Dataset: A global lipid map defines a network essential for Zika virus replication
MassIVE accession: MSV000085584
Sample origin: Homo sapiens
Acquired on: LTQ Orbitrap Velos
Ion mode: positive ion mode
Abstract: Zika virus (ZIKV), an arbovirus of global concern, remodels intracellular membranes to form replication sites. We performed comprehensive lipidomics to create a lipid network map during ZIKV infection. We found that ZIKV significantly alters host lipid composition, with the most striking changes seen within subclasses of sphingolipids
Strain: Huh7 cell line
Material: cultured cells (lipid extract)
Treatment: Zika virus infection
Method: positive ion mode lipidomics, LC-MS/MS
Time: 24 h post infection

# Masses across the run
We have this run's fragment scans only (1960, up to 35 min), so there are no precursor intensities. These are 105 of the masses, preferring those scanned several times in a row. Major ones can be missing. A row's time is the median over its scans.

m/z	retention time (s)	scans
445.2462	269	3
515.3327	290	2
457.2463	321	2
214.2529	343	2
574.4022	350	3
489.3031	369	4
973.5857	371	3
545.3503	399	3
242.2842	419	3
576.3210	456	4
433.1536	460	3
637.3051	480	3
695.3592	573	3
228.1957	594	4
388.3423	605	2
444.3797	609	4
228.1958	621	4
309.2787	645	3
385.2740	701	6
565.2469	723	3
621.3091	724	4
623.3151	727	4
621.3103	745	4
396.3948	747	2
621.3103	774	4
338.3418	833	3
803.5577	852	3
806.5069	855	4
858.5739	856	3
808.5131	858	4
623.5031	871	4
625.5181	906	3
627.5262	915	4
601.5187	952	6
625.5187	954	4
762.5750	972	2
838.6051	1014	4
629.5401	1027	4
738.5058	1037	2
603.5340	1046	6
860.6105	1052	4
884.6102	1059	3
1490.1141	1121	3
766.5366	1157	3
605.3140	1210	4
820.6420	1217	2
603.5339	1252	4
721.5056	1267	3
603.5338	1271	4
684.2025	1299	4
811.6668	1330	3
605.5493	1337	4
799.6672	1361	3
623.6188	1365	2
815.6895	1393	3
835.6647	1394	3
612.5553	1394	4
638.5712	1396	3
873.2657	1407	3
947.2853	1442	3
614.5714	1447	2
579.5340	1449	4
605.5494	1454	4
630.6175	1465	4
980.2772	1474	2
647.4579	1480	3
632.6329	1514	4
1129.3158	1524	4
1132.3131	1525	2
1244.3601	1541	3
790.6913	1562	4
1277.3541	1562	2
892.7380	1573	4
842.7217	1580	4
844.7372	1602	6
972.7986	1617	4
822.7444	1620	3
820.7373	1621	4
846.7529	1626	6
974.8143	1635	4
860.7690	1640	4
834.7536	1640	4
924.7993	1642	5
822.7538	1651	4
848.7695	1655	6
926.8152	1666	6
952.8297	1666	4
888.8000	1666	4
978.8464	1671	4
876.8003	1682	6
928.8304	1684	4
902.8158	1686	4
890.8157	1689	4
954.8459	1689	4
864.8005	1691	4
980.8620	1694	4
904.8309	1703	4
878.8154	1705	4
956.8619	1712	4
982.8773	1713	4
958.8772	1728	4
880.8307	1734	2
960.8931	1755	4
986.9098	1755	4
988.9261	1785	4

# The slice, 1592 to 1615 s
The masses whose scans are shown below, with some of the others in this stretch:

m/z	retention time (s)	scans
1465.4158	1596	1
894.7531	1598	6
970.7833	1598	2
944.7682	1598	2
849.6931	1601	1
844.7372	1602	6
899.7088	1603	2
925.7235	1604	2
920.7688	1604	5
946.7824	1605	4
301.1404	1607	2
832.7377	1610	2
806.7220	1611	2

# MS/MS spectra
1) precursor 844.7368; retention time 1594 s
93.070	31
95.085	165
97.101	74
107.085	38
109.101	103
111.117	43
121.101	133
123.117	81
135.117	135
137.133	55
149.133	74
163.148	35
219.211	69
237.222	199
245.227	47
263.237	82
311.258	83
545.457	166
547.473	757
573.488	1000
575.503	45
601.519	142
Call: triacylglycerol; TG 50:4; C53H94O6; [M+NH4]+. Only the total of carbons and double bonds is known.
Peak assignments:
- m/z 95.085 C7H11+
- m/z 97.101 C7H13+
- m/z 109.101 C8H13+
- m/z 111.117 C8H15+
- m/z 121.101 C9H13+
- m/z 123.117 C9H15+
- m/z 135.117 C10H15+
- m/z 137.133 C10H17+
- m/z 149.133 C11H17+
- m/z 219.211 C16H27+
- m/z 237.222 C16H29O+
- m/z 245.227 C18H29+
- m/z 263.237 C18H31O+
- m/z 311.258 C19H35O3+
- m/z 545.457 C35H61O4+
- m/z 547.473 C35H63O4+
- m/z 573.488 C37H65O4+
- m/z 575.503 C37H67O4+
- m/z 601.519 C39H69O4+

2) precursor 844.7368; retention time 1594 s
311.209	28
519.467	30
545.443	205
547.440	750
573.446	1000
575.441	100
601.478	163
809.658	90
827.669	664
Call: Ion formula C53H98NO6+; adduct and structure open. A better scan would help confirm this.

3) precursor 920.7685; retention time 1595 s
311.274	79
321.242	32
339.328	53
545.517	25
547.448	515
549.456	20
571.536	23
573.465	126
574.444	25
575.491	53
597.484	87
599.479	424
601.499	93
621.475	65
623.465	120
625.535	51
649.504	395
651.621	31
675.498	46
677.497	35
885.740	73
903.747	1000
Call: Ion formula C59H102NO6+; adduct and structure open. Likely class: Glycerolipids.
Peak assignments:
- m/z 311.274 C23H35+
- m/z 573.465 C40H61O2+
- m/z 601.499 C42H65O2+
- m/z 623.465 C40H63O5+
- m/z 649.504 C42H67NO4+•
- m/z 903.747 C59H99O6+ (NH3 lost)

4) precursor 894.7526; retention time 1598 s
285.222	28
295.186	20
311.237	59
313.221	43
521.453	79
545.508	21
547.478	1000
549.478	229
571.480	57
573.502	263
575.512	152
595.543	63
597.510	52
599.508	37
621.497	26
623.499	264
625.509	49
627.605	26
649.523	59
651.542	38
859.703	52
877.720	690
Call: Ion formula C57H100NO6+; adduct and structure open. Likely class: Glycerolipids.
Peak assignments:
- m/z 311.237 C22H31O+
- m/z 549.478 C34H63NO4+•
- m/z 573.502 C41H65O+
- m/z 595.543 C41H71O2+
- m/z 597.510 C36H69O6+

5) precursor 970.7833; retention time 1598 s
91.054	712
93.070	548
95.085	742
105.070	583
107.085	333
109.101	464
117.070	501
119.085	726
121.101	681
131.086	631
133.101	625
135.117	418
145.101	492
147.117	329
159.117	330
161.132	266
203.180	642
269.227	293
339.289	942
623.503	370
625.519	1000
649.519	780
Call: Lipid: TG 60:11 (C63H100O6, [M+NH4]+).
Peak assignments:
- m/z 91.054 C7H7+
- m/z 93.070 C7H9+
- m/z 95.085 C7H11+
- m/z 105.070 C8H9+
- m/z 107.085 C8H11+
- m/z 109.101 C8H13+
- m/z 117.070 C9H9+
- m/z 119.085 C9H11+
- m/z 121.101 C9H13+
- m/z 131.086 C10H11+
- m/z 133.101 C10H13+
- m/z 135.117 C10H15+
- m/z 145.101 C11H13+
- m/z 147.117 C11H15+
- m/z 159.117 C12H15+
- m/z 161.132 C12H17+
- m/z 203.180 C15H23+
- m/z 269.227 C20H29+
- m/z 339.289 C21H39O3+
- m/z 623.503 C41H67O4+
- m/z 625.519 C41H69O4+
- m/z 649.519 C43H69O4+

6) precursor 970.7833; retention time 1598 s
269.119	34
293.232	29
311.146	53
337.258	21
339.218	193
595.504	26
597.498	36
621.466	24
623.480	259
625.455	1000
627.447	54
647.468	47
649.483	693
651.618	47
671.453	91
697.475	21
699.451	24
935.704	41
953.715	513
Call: Ion formula C63H104NO6+; adduct and structure open. A better scan would help confirm this.

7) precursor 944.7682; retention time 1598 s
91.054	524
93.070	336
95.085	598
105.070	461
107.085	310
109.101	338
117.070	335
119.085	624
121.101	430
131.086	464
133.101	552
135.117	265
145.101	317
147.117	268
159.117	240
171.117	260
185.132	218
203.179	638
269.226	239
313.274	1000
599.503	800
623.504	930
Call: Level 3: TG 58:10 | C61H98O6 | [M+NH4]+. Sum composition; the individual chains are not resolved.
Peak assignments:
- m/z 91.054 C7H7+
- m/z 93.070 C7H9+
- m/z 95.085 C7H11+
- m/z 105.070 C8H9+
- m/z 107.085 C8H11+
- m/z 109.101 C8H13+
- m/z 117.070 C9H9+
- m/z 119.085 C9H11+
- m/z 121.101 C9H13+
- m/z 131.086 C10H11+
- m/z 133.101 C10H13+
- m/z 135.117 C10H15+
- m/z 145.101 C11H13+
- m/z 147.117 C11H15+
- m/z 159.117 C12H15+
- m/z 171.117 C13H15+
- m/z 185.132 C14H17+
- m/z 203.179 C15H23+
- m/z 269.226 C20H29+
- m/z 313.274 C19H37O3+
- m/z 599.503 C39H67O4+
- m/z 623.504 C41H67O4+

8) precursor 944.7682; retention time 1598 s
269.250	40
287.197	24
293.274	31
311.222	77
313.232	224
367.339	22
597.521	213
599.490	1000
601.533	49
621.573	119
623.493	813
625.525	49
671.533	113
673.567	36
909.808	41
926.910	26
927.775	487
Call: Ion formula C61H102NO6+; adduct and structure open. Likely class: Glycerolipids.
Peak assignments:
- m/z 311.222 C18H31O4+
- m/z 599.490 C38H65NO4+•
- m/z 601.533 C43H69O+
- m/z 623.493 C40H65NO4+•

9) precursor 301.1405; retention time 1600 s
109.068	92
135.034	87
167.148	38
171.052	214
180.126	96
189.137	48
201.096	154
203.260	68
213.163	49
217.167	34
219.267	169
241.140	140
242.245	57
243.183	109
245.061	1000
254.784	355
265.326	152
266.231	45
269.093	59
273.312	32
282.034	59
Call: Ion formula probably C16H22NaO4+. A better scan would help confirm this.

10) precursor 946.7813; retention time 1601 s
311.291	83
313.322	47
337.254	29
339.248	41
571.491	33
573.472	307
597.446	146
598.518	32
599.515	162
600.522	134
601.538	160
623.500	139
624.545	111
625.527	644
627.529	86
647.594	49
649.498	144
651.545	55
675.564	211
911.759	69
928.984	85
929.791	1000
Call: Ion formula probably C61H104NO6+.

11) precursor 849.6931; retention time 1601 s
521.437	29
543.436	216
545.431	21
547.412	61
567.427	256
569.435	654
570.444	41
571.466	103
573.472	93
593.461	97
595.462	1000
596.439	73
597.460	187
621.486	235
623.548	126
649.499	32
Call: Elutes with scan 1, and together they fit one molecule, C53H94O6, as [M+NH4]+ there and [M+Na]+ here. So this ion is probably C53H94NaO6+.

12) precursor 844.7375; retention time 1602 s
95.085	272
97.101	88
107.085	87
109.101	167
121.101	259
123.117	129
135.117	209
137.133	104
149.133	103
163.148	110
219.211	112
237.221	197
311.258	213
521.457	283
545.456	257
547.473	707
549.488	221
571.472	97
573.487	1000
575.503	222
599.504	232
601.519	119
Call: [M+NH4]+ of TG 50:4, C53H94O6 (rule-based lipid annotation). Sum composition; the individual chains are not resolved.
Peak assignments:
- m/z 95.085 C7H11+
- m/z 97.101 C7H13+
- m/z 107.085 C8H11+
- m/z 109.101 C8H13+
- m/z 121.101 C9H13+
- m/z 123.117 C9H15+
- m/z 135.117 C10H15+
- m/z 137.133 C10H17+
- m/z 149.133 C11H17+
- m/z 163.148 C12H19+
- m/z 219.211 C16H27+
- m/z 237.221 C16H29O+
- m/z 311.258 C19H35O3+
- m/z 521.457 C33H61O4+
- m/z 545.456 C35H61O4+
- m/z 547.473 C35H63O4+
- m/z 549.488 C35H65O4+
- m/z 571.472 C37H63O4+
- m/z 573.487 C37H65O4+
- m/z 575.503 C37H67O4+
- m/z 599.504 C39H67O4+
- m/z 601.519 C39H69O4+

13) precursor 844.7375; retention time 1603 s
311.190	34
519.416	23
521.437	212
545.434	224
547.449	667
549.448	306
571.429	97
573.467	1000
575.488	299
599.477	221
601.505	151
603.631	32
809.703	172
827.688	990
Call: Ion formula probably C53H98NO6+. Some main peaks are unassigned, so the spectrum may be mixed.

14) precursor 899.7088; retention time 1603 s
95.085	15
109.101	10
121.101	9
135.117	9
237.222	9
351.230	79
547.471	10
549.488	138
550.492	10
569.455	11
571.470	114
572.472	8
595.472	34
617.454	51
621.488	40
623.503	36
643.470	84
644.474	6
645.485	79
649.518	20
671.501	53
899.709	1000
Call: Ion formula probably C57H96NaO6+.
Peak assignments:
- m/z 95.085 C7H11+
- m/z 109.101 C8H13+
- m/z 121.101 C9H13+
- m/z 135.117 C10H15+
- m/z 237.222 C16H29O+
- m/z 351.230 C22H32NaO2+
- m/z 643.470 C41H64NaO4+
- m/z 671.501 C43H68NaO4+
- m/z 899.709 C57H96NaO6+ (precursor)

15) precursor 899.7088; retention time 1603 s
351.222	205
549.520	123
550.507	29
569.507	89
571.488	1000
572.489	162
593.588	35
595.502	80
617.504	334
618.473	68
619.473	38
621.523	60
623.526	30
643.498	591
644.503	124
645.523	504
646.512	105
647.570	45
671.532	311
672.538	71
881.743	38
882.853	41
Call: Ion formula probably C57H96NaO6+.
Peak assignments:
- m/z 549.520 C34H70NaO3+

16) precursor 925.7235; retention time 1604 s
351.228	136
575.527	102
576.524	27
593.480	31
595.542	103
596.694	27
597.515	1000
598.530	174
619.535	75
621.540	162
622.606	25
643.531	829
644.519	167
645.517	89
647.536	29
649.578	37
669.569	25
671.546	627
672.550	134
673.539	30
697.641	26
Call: Ion formula probably C59H98NaO6+. A better scan would help confirm this.

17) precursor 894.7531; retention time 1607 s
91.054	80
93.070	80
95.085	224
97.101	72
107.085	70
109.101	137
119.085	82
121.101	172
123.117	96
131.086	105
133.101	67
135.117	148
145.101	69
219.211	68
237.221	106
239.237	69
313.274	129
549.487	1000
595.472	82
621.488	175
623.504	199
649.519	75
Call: [M+NH4]+ of TG 54:7, C57H96O6 (rule-based lipid annotation).
Peak assignments:
- m/z 91.054 C7H7+
- m/z 93.070 C7H9+
- m/z 95.085 C7H11+
- m/z 97.101 C7H13+
- m/z 107.085 C8H11+
- m/z 109.101 C8H13+
- m/z 119.085 C9H11+
- m/z 121.101 C9H13+
- m/z 123.117 C9H15+
- m/z 131.086 C10H11+
- m/z 133.101 C10H13+
- m/z 135.117 C10H15+
- m/z 145.101 C11H13+
- m/z 219.211 C16H27+
- m/z 237.221 C16H29O+
- m/z 239.237 C16H31O+
- m/z 313.274 C19H37O3+
- m/z 549.487 C35H65O4+
- m/z 595.472 C39H63O4+
- m/z 621.488 C41H65O4+
- m/z 623.504 C41H67O4+
- m/z 649.519 C43H69O4+

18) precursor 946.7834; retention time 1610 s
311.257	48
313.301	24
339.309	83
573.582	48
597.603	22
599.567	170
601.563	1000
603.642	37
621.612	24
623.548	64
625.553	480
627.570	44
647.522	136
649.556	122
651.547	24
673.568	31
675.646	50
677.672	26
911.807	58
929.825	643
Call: Ion formula C61H104NO6+; adduct and structure open. Likely class: Glycerolipids.
Peak assignments:
- m/z 311.257 C19H35O3+
- m/z 599.567 C40H73NO2+•
- m/z 625.553 C42H73O3+
- m/z 627.570 C42H75O3+
- m/z 647.522 C40H71O6+
- m/z 649.556 C44H73O3+
- m/z 675.646 C48H83O+

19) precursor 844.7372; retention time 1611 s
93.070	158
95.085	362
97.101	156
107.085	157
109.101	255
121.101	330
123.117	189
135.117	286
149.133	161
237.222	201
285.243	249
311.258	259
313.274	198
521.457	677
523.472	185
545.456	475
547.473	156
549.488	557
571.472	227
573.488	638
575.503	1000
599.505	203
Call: triacylglycerol; TG 50:4; C53H94O6; [M+NH4]+.
Peak assignments:
- m/z 93.070 C7H9+
- m/z 95.085 C7H11+
- m/z 97.101 C7H13+
- m/z 107.085 C8H11+
- m/z 109.101 C8H13+
- m/z 121.101 C9H13+
- m/z 123.117 C9H15+
- m/z 135.117 C10H15+
- m/z 149.133 C11H17+
- m/z 237.222 C16H29O+
- m/z 285.243 C17H33O3+
- m/z 311.258 C19H35O3+
- m/z 313.274 C19H37O3+
- m/z 521.457 C33H61O4+
- m/z 523.472 C33H63O4+
- m/z 545.456 C35H61O4+
- m/z 547.473 C35H63O4+
- m/z 549.488 C35H65O4+
- m/z 571.472 C37H63O4+
- m/z 573.488 C37H65O4+
- m/z 575.503 C37H67O4+
- m/z 599.505 C39H67O4+

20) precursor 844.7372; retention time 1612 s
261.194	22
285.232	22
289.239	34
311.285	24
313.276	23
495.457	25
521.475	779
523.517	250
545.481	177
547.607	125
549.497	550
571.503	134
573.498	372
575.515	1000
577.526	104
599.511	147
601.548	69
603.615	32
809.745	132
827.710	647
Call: Ion formula probably C53H98NO6+.

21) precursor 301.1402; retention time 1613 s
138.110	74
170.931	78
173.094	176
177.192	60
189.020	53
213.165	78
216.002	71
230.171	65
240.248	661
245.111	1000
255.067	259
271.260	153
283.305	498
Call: Ion formula probably C16H22NaO4+. A better scan would help confirm this.

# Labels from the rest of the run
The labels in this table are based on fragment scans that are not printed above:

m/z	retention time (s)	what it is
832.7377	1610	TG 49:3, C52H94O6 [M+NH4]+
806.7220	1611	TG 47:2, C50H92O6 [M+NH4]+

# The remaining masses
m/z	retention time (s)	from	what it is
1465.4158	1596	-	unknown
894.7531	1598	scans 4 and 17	TG 54:7, C57H96O6 [M+NH4]+
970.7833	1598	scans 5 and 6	TG 60:11, C63H100O6 [M+NH4]+
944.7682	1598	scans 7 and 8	TG 58:10, C61H98O6 [M+NH4]+
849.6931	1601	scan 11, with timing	probably [M+Na]+ of the molecule that gives 844.7372 (TG 50:4)
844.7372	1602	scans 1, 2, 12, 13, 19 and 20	TG 50:4, C53H94O6 [M+NH4]+
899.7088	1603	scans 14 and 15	tentatively C57H96NaO6+
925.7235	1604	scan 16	tentatively C59H98NaO6+
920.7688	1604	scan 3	C59H102NO6+
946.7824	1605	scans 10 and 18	tentatively C61H104NO6+
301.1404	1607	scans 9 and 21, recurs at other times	tentatively C16H22NaO4+ (perhaps background, or a peak's tail)

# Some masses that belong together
- At 1602 s, 2 masses probably come from one molecule, TG 50:4 (C53H94O6): 844.7372 [M+NH4]+ and 849.6931 [M+Na]+.